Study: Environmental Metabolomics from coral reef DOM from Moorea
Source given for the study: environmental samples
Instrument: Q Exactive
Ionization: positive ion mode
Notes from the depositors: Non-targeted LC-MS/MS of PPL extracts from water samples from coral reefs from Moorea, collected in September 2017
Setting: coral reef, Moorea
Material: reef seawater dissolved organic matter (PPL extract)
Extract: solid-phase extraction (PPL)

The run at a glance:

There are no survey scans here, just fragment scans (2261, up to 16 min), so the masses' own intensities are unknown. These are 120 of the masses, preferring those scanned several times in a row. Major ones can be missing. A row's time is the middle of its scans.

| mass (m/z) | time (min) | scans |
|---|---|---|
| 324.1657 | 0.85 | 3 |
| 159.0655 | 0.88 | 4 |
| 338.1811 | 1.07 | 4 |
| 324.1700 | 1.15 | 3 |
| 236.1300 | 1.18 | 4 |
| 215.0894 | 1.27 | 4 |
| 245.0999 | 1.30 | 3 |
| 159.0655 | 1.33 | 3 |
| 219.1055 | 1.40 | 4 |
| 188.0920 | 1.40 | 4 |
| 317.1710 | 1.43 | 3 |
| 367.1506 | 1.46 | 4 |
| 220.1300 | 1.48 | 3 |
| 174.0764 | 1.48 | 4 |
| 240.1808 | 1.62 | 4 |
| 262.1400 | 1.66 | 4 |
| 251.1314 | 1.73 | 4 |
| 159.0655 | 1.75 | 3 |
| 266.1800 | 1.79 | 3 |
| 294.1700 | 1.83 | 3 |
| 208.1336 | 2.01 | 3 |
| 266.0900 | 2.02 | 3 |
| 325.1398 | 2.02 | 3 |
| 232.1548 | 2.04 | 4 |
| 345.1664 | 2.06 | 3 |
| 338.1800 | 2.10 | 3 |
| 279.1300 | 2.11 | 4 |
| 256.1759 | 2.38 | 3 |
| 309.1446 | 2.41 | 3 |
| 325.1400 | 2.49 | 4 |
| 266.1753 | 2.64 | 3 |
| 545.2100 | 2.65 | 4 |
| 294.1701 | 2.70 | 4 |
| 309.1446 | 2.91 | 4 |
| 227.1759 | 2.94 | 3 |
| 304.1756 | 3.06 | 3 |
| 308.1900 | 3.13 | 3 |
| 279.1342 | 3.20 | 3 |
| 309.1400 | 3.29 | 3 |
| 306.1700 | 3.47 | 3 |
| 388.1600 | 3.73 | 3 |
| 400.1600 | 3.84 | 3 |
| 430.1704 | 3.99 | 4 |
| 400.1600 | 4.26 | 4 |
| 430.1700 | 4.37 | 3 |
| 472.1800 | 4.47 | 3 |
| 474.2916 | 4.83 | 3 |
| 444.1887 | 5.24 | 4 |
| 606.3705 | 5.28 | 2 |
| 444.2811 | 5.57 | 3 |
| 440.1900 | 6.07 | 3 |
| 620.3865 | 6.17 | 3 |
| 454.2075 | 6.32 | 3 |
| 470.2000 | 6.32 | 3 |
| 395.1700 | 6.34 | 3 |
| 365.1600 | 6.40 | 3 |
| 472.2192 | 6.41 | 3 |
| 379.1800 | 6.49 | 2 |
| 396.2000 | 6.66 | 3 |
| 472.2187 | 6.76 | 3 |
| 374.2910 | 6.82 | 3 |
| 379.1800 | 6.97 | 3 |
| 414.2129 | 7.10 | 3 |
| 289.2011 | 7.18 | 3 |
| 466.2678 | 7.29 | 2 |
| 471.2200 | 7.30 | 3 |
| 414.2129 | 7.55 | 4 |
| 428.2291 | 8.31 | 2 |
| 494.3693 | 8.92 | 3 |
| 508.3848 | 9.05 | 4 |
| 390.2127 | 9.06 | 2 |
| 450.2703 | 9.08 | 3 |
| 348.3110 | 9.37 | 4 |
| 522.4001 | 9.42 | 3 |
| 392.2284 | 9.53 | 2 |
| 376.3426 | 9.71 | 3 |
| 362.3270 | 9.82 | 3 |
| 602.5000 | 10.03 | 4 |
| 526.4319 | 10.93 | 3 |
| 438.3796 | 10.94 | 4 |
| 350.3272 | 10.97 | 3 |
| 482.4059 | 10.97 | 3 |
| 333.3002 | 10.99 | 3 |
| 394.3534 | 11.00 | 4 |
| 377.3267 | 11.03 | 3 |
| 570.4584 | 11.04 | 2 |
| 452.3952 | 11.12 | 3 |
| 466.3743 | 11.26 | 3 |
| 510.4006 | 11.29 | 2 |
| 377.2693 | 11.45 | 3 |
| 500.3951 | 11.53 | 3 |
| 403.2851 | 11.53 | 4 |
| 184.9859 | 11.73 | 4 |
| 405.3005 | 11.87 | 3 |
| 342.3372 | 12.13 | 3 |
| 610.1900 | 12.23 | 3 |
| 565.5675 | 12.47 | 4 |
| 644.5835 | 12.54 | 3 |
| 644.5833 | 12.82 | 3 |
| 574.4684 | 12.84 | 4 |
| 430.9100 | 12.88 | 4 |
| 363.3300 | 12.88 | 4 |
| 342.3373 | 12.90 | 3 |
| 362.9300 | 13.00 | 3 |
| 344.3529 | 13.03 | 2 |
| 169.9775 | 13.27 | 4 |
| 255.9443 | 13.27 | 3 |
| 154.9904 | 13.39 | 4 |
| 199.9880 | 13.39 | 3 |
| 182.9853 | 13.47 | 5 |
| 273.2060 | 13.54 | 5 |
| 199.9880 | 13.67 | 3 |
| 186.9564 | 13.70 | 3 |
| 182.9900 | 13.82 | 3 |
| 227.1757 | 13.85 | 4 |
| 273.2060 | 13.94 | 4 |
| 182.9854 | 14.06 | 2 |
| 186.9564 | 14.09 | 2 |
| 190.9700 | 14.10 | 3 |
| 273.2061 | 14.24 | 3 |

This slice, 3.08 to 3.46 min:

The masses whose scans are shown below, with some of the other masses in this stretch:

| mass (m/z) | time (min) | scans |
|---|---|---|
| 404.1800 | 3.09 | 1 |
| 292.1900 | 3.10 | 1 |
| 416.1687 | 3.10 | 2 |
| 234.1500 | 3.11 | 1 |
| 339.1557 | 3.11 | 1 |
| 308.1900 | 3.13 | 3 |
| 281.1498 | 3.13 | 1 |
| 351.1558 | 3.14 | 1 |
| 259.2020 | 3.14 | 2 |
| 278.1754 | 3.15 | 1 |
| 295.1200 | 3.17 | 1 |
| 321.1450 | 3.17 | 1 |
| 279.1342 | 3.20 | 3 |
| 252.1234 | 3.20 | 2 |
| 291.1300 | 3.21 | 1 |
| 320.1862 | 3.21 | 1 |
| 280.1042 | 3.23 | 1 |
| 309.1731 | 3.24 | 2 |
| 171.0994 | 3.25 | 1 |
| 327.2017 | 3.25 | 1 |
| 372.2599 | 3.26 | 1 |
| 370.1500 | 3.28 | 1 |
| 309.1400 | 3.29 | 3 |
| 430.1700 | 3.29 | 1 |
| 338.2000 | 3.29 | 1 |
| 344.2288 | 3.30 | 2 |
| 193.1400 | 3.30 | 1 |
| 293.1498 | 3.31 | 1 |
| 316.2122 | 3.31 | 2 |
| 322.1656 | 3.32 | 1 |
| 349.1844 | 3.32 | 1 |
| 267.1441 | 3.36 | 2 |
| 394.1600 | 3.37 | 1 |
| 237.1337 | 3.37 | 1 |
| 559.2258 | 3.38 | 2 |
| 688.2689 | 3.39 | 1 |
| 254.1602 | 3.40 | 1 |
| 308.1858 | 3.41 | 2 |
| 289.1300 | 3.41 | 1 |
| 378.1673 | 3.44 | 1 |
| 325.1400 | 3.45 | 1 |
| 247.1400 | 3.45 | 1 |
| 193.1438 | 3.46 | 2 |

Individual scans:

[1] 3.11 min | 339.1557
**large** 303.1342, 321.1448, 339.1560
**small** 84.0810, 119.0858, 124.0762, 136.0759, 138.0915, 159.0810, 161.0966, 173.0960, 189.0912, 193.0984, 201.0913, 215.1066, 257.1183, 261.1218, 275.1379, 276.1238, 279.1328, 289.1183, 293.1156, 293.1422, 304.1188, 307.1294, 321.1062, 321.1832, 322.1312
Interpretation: Composition C16H23N2O6+; not identified further. Confidence 0.94.
Assigned peaks:
  84.0810: C5H10N+
  119.0858: C9H11+
  124.0762: C7H10NO+
  136.0759: C8H10NO+
  138.0915: C8H12NO+
  159.0810: C11H11O+ loss of C5H12N2O5
  161.0966: C11H13O+ loss of C5H10N2O5
  173.0960: C12H13O+ loss of C4H10N2O5
  189.0912: C12H13O2+ loss of C4H10N2O4
  193.0984: C10H13N2O2+ loss of C6H10O4
  201.0913: C13H13O2+ loss of C3H10N2O4
  215.1066: C14H15O2+ loss of C2H8N2O4
  276.1238: C15H18NO4+ loss of CH5NO2
  289.1183: C15H17N2O4+
  303.1342: C16H19N2O4+ loss of 2 H2O
  304.1188: C16H18NO5+ loss of H2O + NH3
  307.1294: C15H19N2O5+ loss of CH4O
  321.1448: C16H21N2O5+ loss of H2O
  339.1560: precursor
Ranked candidates for C16H22N2O6 [M+H]+:
  Pyriferine b, C=C1CCC(OC)C(=O)C1=C(O)C1(C)NC(=O)CCC(N)C(=O)O1 13%
  not listed 87%

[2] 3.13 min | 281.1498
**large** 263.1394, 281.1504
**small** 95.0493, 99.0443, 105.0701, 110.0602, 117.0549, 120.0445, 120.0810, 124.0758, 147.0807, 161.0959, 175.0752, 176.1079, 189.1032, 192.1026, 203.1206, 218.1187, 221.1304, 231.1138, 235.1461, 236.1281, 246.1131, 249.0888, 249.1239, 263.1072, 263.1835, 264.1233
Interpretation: Composition C14H21N2O4+; not identified further. Confidence 0.99.
Assigned peaks:
  117.0549: C5H9O3+ loss of C9H12N2O
  120.0445: C7H6NO+ loss of C7H15NO3
  120.0810: C8H10N+ loss of C6H11NO4
  147.0807: C10H11O+ loss of C4H10N2O3
  175.0752: C11H11O2+ loss of C3H10N2O2
  189.1032: C11H13N2O+ loss of C3H8O3
  218.1187: C13H16NO2+ loss of CH5NO2
  231.1138: C13H15N2O2+
  236.1281: C13H18NO3+ loss of CH3NO
  249.1239: C13H17N2O3+ loss of CH4O
  263.1394: C14H19N2O3+ loss of H2O
  264.1233: C14H18NO4+ loss of NH3
  281.1504: precursor

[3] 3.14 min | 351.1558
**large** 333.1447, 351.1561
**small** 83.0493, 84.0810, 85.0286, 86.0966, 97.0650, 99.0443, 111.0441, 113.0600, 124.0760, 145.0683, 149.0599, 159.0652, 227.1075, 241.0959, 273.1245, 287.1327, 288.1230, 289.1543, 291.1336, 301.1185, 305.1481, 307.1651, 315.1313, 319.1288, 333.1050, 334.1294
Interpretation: Ion C17H23N2O6+, likely [M+H]+ of C17H22N2O6; structure open. Confidence 0.83.
Assigned peaks:
  83.0493: C5H7O+
  84.0810: C5H10N+
  85.0286: C4H5O2+
  86.0966: C5H12N+
  97.0650: C6H9O+
  99.0443: C5H7O2+
  111.0441: C6H7O2+
  113.0600: C6H9O2+
  124.0760: C7H10NO+
  149.0599: C9H9O2+
  159.0652: C7H11O4+ loss of C10H12N2O2
  227.1075: C15H15O2+ loss of C2H8N2O4
  273.1245: C15H17N2O3+ loss of C2H6O3
  288.1230: C16H18NO4+ loss of CH5NO2
  289.1543: C16H21N2O3+ loss of CH2O3
  291.1336: C15H19N2O4+ loss of C2H4O2
  301.1185: C16H17N2O4+
  307.1651: C16H23N2O4+ loss of CO2
  319.1288: C16H19N2O5+ loss of CH4O
  333.1447: C17H21N2O5+ loss of H2O
  334.1294: C17H20NO6+ loss of NH3
  351.1561: precursor
Ranked candidates for C17H22N2O6 [M+H]+:
  NC1C2C(CC(=O)O)OCC=C3CN4CCC1(C(=O)C(=O)O)C4CC32 12%
  not listed 88%

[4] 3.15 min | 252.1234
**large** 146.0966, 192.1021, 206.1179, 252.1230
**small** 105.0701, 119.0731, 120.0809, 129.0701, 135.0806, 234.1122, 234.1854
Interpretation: Ion C13H18NO4+, likely [M+H]+ of C13H17NO4; structure open. Confidence 1.00. Likely class: Carboxylic acids and derivatives.
Assigned peaks:
  120.0809: C8H10N+ loss of C5H8O4
  135.0806: C9H11O+ loss of C4H7NO3
  146.0966: C10H12N+ loss of C3H6O4
  192.1021: C11H14NO2+ loss of C2H4O2
  206.1179: C12H16NO2+ loss of CH2O2
  252.1230: precursor
Ranked candidates for C13H17NO4 [M+H]+:
  COC(=O)C(C)NC(Cc1ccccc1)C(=O)O (in silico) 10%
  1-methyl hydrogen 3-phenyl-2(s),2'(s)-iminodipropionate, COC(=O)C(Cc1ccccc1)NC(C)C(=O)O 8%
  CC(CC(=O)O)NC(Cc1ccccc1)C(=O)O (in silico) 4%
  not listed 78%

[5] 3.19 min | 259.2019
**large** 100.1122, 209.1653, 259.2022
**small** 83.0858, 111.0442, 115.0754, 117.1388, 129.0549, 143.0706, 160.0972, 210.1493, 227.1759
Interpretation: Ion C13H27N2O3+, likely [M+H]+ of C13H26N2O3; structure open. Confidence 0.99. Likely class: Fatty Acyls.
Assigned peaks:
  100.1122: C6H14N+ loss of C7H13NO3
  111.0442: C6H7O2+
  117.1388: C6H17N2+ loss of C7H10O3
  160.0972: C7H14NO3+ loss of C6H13N
  209.1653: C12H21N2O+
  210.1493: C12H20NO2+
  227.1759: C12H23N2O2+ loss of CH4O
  259.2022: precursor
Ranked candidates for C13H26N2O3 [M+H]+:
  methyl 6-(6-aminohexylamino)-6-oxohexanoate, COC(=O)CCCCC(=O)NCCCCCCN 45%
  7-(6-aminohexylamino)-7-oxoheptanoic acid, NCCCCCCNC(=O)CCCCCC(=O)O 18%
  not listed 37%

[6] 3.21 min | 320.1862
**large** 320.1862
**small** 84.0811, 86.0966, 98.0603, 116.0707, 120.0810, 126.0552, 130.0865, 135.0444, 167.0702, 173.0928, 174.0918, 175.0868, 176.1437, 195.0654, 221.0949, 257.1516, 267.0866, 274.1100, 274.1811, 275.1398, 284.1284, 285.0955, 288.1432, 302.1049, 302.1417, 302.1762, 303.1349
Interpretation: Composition C18H26NO4+; not identified further. Confidence 0.97.
Assigned peaks:
  84.0811: C5H10N+
  86.0966: C5H12N+
  98.0603: C5H8NO+
  116.0707: C5H10NO2+
  120.0810: C8H10N+
  126.0552: C6H8NO2+ loss of C12H18O2
  130.0865: C6H12NO2+ loss of C12H14O2
  135.0444: C8H7O2+ loss of C10H19NO2
  167.0702: C9H11O3+ loss of C9H15NO
  174.0918: C11H12NO+ loss of C7H14O3
  176.1437: C12H18N+ loss of C6H8O4
  195.0654: C10H11O4+ loss of C8H15N
  274.1811: C17H24NO2+ loss of CH2O2
  302.1762: C18H24NO3+ loss of H2O
  320.1862: precursor

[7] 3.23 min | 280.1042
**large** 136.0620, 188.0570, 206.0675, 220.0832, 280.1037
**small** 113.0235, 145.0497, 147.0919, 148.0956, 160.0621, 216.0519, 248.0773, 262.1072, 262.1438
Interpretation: Ion C11H14N5O4+, likely [M+H]+ of C11H13N5O4; structure open. Confidence 0.97. Likely class: Carboxylic acids and derivatives.
Assigned peaks:
  113.0235: C5H5O3+ loss of C6H9N5O
  136.0620: C5H6N5+ loss of C6H8O4
  147.0919: C9H11N2+ loss of C2H3N3O4
  160.0621: C7H6N5+ loss of C4H8O4
  188.0570: C8H6N5O+ loss of C3H8O3
  206.0675: C8H8N5O2+ loss of C3H6O2
  220.0832: C9H10N5O2+ loss of C2H4O2
  248.0773: C10H10N5O3+ loss of CH4O
  280.1037: precursor
Ranked candidates for C11H13N5O4 [M+H]+:
  COC(=O)CC(Nc1ncnc2nc[nH]c12)C(=O)OC (in silico) 17%
  not listed 83%

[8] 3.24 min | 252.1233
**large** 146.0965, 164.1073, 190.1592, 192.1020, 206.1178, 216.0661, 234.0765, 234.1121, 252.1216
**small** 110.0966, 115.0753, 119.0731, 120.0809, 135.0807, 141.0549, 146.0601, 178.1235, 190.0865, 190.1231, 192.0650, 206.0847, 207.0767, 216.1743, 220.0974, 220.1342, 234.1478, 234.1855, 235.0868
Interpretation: Ion C13H18NO4+, likely [M+H]+ of C13H17NO4; structure open. Confidence 0.98.
Assigned peaks:
  110.0966: C7H12N+ loss of C6H6O4
  115.0753: C6H11O2+ loss of C7H7NO2
  120.0809: C8H10N+ loss of C5H8O4
  135.0807: C9H11O+ loss of C4H7NO3
  141.0549: C7H9O3+ loss of C6H9NO
  146.0601: C9H8NO+ loss of C4H10O3
  146.0965: C10H12N+ loss of C3H6O4
  164.1073: C10H14NO+ loss of C3H4O3
  178.1235: C11H16NO+ loss of C2H2O3
  190.0865: C11H12NO2+ loss of C2H6O2
  190.1231: C12H16NO+ loss of CH2O3
  192.0650: C10H10NO3+ loss of C3H8O
  192.1020: C11H14NO2+ loss of C2H4O2
  206.1178: C12H16NO2+ loss of CH2O2
  220.0974: C12H14NO3+ loss of CH4O
  234.1121: C13H16NO3+ loss of H2O
  252.1216: precursor

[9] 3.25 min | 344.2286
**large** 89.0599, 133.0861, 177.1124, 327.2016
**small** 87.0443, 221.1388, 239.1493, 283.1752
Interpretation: heptaethylene glycol, OCCOCCOCCOCCOCCOCCOCCO; C14H30O8, [M+NH4]+. No standard was run. Confidence 0.96. Likely class: Organooxygen compounds.
Assigned peaks:
  89.0599: C4H9O2+ (*CCOCCO)
  133.0861: C6H13O3+ (*CCOCCOCCO)
  177.1124: C8H17O4+ (*CCOCCOCCOCCO)
  327.2016: C14H31O8+ loss of NH3
Ranked candidates for C14H30O8 [M+NH4]+:
  heptaethylene glycol, OCCOCCOCCOCCOCCOCCOCCO 96%
  not listed 4%

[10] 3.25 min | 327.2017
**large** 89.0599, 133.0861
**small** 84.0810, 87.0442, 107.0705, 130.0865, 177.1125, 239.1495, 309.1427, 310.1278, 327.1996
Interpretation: Appears at about the same time as scan 9, and the two masses fit one molecule, C14H30O8, as [M+NH4]+ there and [M+H]+ here. heptaethylene glycol, OCCOCCOCCOCCOCCOCCOCCO; C14H30O8, [M+H]+. No standard was run. Confidence 0.97. Likely class: Organooxygen compounds.
Assigned peaks:
  89.0599: C4H9O2+ (*CCOCCO)
  133.0861: C6H13O3+ (*CCOCCOCCO)
  177.1125: C8H17O4+ (*CCOCCOCCOCCO)
  327.1996: precursor
Ranked candidates for C14H30O8 [M+H]+:
  heptaethylene glycol, OCCOCCOCCOCCOCCOCCOCCO 97%
  not listed 3%

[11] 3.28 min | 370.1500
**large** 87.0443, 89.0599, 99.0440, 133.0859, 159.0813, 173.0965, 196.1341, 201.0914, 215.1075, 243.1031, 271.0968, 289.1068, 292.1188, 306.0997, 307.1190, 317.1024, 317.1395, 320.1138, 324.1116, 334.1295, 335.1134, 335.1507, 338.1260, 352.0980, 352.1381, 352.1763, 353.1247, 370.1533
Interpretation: Composition C17H24NO8+; not identified further. Confidence 1.00.
Assigned peaks:
  87.0443: C4H7O2+
  89.0599: C4H9O2+
  99.0440: C5H7O2+
  133.0859: C6H13O3+
  159.0813: C11H11O+
  173.0965: C12H13O+ loss of C5H11NO7
  196.1341: C11H18NO2+ loss of C6H6O6
  201.0914: C13H13O2+ loss of C4H11NO6
  215.1075: C14H15O2+ loss of C3H9NO6
  243.1031: C15H15O3+
  271.0968: C16H15O4+
  289.1068: C16H17O5+
  292.1188: C15H18NO5+ loss of C2H6O3
  307.1190: C16H19O6+ loss of CH5NO2
  317.1024: C17H17O6+ loss of 2 H2O + NH3
  320.1138: C16H18NO6+
  334.1295: C17H20NO6+ loss of 2 H2O
  335.1134: C17H19O7+ loss of H2O + NH3
  352.1381: C17H22NO7+ loss of H2O
  353.1247: C17H21O8+ loss of NH3
  370.1533: precursor

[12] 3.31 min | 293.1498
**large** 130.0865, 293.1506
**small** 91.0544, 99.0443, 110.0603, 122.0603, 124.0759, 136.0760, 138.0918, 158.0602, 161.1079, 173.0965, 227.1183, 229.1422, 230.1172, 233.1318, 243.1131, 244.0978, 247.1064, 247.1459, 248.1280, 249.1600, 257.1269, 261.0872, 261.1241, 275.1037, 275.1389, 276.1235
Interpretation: Composition C15H21N2O4+; not identified further. Confidence 1.00.
Assigned peaks:
  91.0544: C7H7+
  99.0443: C5H7O2+ loss of C10H14N2O2
  110.0603: C6H8NO+ loss of C9H13NO3
  122.0603: C7H8NO+ loss of C8H13NO3
  124.0759: C7H10NO+ loss of C8H11NO3
  130.0865: C6H12NO2+ loss of C9H9NO2
  136.0760: C8H10NO+ loss of C7H11NO3
  138.0918: C8H12NO+ loss of C7H9NO3
  158.0602: C10H8NO+ loss of C5H13NO3
  161.1079: C10H13N2+ loss of C5H8O4
  173.0965: C12H13O+ loss of C3H8N2O3
  227.1183: C14H15N2O+
  230.1172: C14H16NO2+ loss of CH5NO2
  243.1131: C14H15N2O2+
  244.0978: C14H14NO3+
  248.1280: C14H18NO3+ loss of CH3NO
  249.1600: C14H21N2O2+ loss of CO2
  261.1241: C14H17N2O3+ loss of CH4O
  275.1389: C15H19N2O3+ loss of H2O
  276.1235: C15H18NO4+ loss of NH3
  293.1506: precursor

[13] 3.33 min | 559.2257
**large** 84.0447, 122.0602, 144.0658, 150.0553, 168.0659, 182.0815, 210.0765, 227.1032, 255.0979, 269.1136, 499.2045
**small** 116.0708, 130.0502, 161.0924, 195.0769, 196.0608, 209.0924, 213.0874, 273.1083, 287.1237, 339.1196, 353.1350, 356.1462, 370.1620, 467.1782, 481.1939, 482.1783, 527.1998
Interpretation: Ion C23H35N4O12+, likely [M+H]+ of C23H34N4O12; structure open. Confidence 0.90.
Assigned peaks:
  84.0447: C4H6NO+
  116.0708: C5H10NO2+
  122.0602: C7H8NO+
  130.0502: C5H8NO3+
  144.0658: C6H10NO3+
  150.0553: C8H8NO2+
  161.0924: C6H13N2O3+
  168.0659: C8H10NO3+
  182.0815: C9H12NO3+
  195.0769: C9H11N2O3+
  196.0608: C9H10NO4+
  209.0924: C10H13N2O3+
  210.0765: C10H12NO4+
  213.0874: C9H13N2O4+
  227.1032: C10H15N2O4+
  255.0979: C11H15N2O5+
  269.1136: C12H17N2O5+
  273.1083: C11H17N2O6+
  287.1237: C12H19N2O6+
  339.1196: C15H19N2O7+
  353.1350: C16H21N2O7+
  356.1462: C15H22N3O7+
  370.1620: C16H24N3O7+ loss of C7H11NO5
  467.1782: C20H27N4O9+ loss of C3H8O3
  481.1939: C21H29N4O9+ loss of C2H6O3
  482.1783: C21H28N3O10+ loss of C2H7NO2
  499.2045: C21H31N4O10+ loss of C2H4O2
  527.1998: C22H31N4O11+ loss of CH4O

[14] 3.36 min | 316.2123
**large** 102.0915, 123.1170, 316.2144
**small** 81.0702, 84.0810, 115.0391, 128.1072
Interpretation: Ion C16H30NO5+, likely [M+H]+ of C16H29NO5; structure open. Confidence 0.91. Likely class: Fatty Acyls.
Assigned peaks:
  81.0702: C6H9+
  84.0810: C5H10N+
  102.0915: C5H12NO+
  123.1170: C9H15+ loss of C7H15NO5
  316.2144: precursor
Ranked candidates for C16H29NO5 [M+H]+:
  COC(=O)CCC(=O)OCCN1C(C)(C)CC(O)CC1(C)C 11%
  CC1(C)CC(OC(=O)CCCC(=O)O)CC(C)(C)N1CCO (in silico) 3%
  COC(=O)CCC(=O)OC1CC(C)(C)N(CCO)C(C)(C)C1 (in silico) 3%
  not listed 83%

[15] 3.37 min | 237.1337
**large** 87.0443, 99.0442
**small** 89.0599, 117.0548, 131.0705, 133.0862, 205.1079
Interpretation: Composition C10H21O6+; not identified further. Confidence 1.00. Likely class: Carboxylic acids and derivatives.
Assigned peaks:
  87.0443: C4H7O2+ loss of C6H14O4
  89.0599: C4H9O2+ loss of C6H12O4
  99.0442: C5H7O2+
  117.0548: C5H9O3+ loss of C5H12O3
  131.0705: C6H11O3+ loss of C4H10O3
  205.1079: C9H17O5+ loss of CH4O

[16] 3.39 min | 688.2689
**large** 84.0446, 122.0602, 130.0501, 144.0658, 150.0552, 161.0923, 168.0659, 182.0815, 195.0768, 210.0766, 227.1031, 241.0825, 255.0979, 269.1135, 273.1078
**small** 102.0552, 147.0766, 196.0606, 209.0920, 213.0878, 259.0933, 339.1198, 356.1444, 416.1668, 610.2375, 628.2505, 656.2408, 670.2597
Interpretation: Ion C28H42N5O15+, likely [M+H]+ of C28H41N5O15; structure open. Confidence 0.90.
Assigned peaks:
  84.0446: C4H6NO+
  102.0552: C4H8NO2+
  122.0602: C7H8NO+
  130.0501: C5H8NO3+
  144.0658: C6H10NO3+
  147.0766: C5H11N2O3+
  150.0552: C8H8NO2+
  161.0923: C6H13N2O3+
  168.0659: C8H10NO3+
  182.0815: C9H12NO3+
  195.0768: C9H11N2O3+
  196.0606: C9H10NO4+
  209.0920: C10H13N2O3+
  210.0766: C10H12NO4+
  213.0878: C9H13N2O4+
  227.1031: C10H15N2O4+
  241.0825: C10H13N2O5+
  255.0979: C11H15N2O5+
  259.0933: C10H15N2O6+
  269.1135: C12H17N2O5+
  273.1078: C11H17N2O6+
  339.1198: C15H19N2O7+
  416.1668: C17H26N3O9+
  610.2375: C26H36N5O12+ loss of C2H6O3
  656.2408: C27H38N5O14+ loss of CH4O
  670.2597: C28H40N5O14+ loss of H2O

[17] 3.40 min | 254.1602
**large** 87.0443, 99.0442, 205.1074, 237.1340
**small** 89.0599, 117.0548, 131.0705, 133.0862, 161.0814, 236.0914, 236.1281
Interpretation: Ion C10H24NO6+, likely [M+NH4]+ of C10H20O6; structure open. Confidence 0.98.
Assigned peaks:
  87.0443: C4H7O2+
  89.0599: C4H9O2+ loss of C6H15NO4
  99.0442: C5H7O2+
  117.0548: C5H9O3+
  131.0705: C6H11O3+
  133.0862: C6H13O3+ loss of C4H11NO3
  205.1074: C9H17O5+
  237.1340: C10H21O6+ loss of NH3
Ranked candidates for C10H20O6 [M+NH4]+:
  methyl 3-[2-[2-(2-hydroxyethoxy)ethoxy]ethoxy]propanoate, COC(=O)CCOCCOCCOCCO 21%
  COCCOC(=O)CCOCCOCCO (in silico) 3%
  not listed 76%

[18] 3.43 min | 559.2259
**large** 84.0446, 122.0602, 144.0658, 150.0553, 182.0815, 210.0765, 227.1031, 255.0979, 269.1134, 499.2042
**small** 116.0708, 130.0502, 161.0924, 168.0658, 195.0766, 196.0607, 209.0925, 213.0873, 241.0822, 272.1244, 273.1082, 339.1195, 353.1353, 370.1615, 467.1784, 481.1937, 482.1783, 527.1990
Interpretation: Ion C23H35N4O12+, likely [M+H]+ of C23H34N4O12; structure open. Confidence 0.90.
Assigned peaks:
  84.0446: C4H6NO+
  116.0708: C5H10NO2+
  122.0602: C7H8NO+
  130.0502: C5H8NO3+
  144.0658: C6H10NO3+
  150.0553: C8H8NO2+
  161.0924: C6H13N2O3+
  168.0658: C8H10NO3+
  182.0815: C9H12NO3+
  195.0766: C9H11N2O3+
  196.0607: C9H10NO4+
  209.0925: C10H13N2O3+
  210.0765: C10H12NO4+
  213.0873: C9H13N2O4+
  227.1031: C10H15N2O4+
  241.0822: C10H13N2O5+
  255.0979: C11H15N2O5+
  269.1134: C12H17N2O5+
  272.1244: C11H18N3O5+
  273.1082: C11H17N2O6+
  339.1195: C15H19N2O7+
  353.1353: C16H21N2O7+
  370.1615: C16H24N3O7+ loss of C7H11NO5
  467.1784: C20H27N4O9+ loss of C3H8O3
  481.1937: C21H29N4O9+ loss of C2H6O3
  482.1783: C21H28N3O10+ loss of C2H7NO2
  499.2042: C21H31N4O10+ loss of C2H4O2
  527.1990: C22H31N4O11+ loss of CH4O

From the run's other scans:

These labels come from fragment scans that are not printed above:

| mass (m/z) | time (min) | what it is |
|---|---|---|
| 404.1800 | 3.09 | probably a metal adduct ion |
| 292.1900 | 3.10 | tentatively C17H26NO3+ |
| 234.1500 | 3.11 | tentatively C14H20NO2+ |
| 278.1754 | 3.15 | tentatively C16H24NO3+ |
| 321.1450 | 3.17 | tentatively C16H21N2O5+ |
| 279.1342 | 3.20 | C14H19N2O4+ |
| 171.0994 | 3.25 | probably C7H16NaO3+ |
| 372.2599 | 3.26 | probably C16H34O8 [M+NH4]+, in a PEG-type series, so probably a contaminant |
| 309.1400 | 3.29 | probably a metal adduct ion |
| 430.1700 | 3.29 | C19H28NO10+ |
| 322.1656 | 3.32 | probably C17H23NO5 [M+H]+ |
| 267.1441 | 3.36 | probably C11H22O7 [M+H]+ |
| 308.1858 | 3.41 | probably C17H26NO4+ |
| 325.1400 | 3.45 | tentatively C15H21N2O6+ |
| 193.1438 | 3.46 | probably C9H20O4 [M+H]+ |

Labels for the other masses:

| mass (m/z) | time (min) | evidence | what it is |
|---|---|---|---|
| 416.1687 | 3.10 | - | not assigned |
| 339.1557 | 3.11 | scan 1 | C16H23N2O6+ |
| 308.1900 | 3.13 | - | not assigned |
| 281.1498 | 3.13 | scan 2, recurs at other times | C14H21N2O4+ (perhaps background, or a peak's tail) |
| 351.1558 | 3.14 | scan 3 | probably C17H22N2O6 [M+H]+ |
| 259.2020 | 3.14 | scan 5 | probably C13H26N2O3 [M+H]+ |
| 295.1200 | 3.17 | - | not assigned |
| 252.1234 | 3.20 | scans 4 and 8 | probably C13H17NO4 [M+H]+ |
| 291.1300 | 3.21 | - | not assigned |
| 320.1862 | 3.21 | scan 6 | C18H26NO4+ |
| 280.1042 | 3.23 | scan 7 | probably C11H13N5O4 [M+H]+ |
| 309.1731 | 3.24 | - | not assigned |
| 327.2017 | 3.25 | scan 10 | heptaethylene glycol, C14H30O8 [M+H]+, usually a lab contaminant |
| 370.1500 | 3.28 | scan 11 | C17H24NO8+ |
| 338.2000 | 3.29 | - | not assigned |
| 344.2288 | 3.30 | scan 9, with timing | probably [M+NH4]+ of the molecule that gives 327.2017 (heptaethylene glycol), usually a lab contaminant |
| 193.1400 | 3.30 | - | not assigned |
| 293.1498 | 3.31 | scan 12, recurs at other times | C15H21N2O4+ (perhaps background, or a peak's tail) |
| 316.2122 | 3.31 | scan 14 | probably C16H29NO5 [M+H]+ |
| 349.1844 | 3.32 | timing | probably [M+Na]+ of the molecule that gives 327.2017 (heptaethylene glycol), usually a lab contaminant |
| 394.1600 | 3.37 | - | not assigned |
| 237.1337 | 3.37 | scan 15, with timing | probably [M+H]+ of the molecule that gives 254.1602 (C10H20O6), in a PEG-type series, so probably a contaminant |
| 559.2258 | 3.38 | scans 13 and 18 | probably C23H34N4O12 [M+H]+ |
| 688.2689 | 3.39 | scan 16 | probably C28H41N5O15 [M+H]+ |
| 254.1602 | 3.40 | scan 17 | probably C10H20O6 [M+NH4]+, in a PEG-type series, so probably a contaminant |
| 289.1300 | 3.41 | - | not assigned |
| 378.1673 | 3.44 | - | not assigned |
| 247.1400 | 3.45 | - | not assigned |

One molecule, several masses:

- At 3.25 min, 3 masses probably come from one molecule, heptaethylene glycol (C14H30O8), usually a lab contaminant: 327.2017 [M+H]+, 349.1844 [M+Na]+ and 344.2288 [M+NH4]+.
- At 3.40 min, 2 masses probably come from one molecule, C10H20O6, in a PEG-type series, so probably a contaminant: 254.1602 [M+NH4]+ and 237.1337 [M+H]+.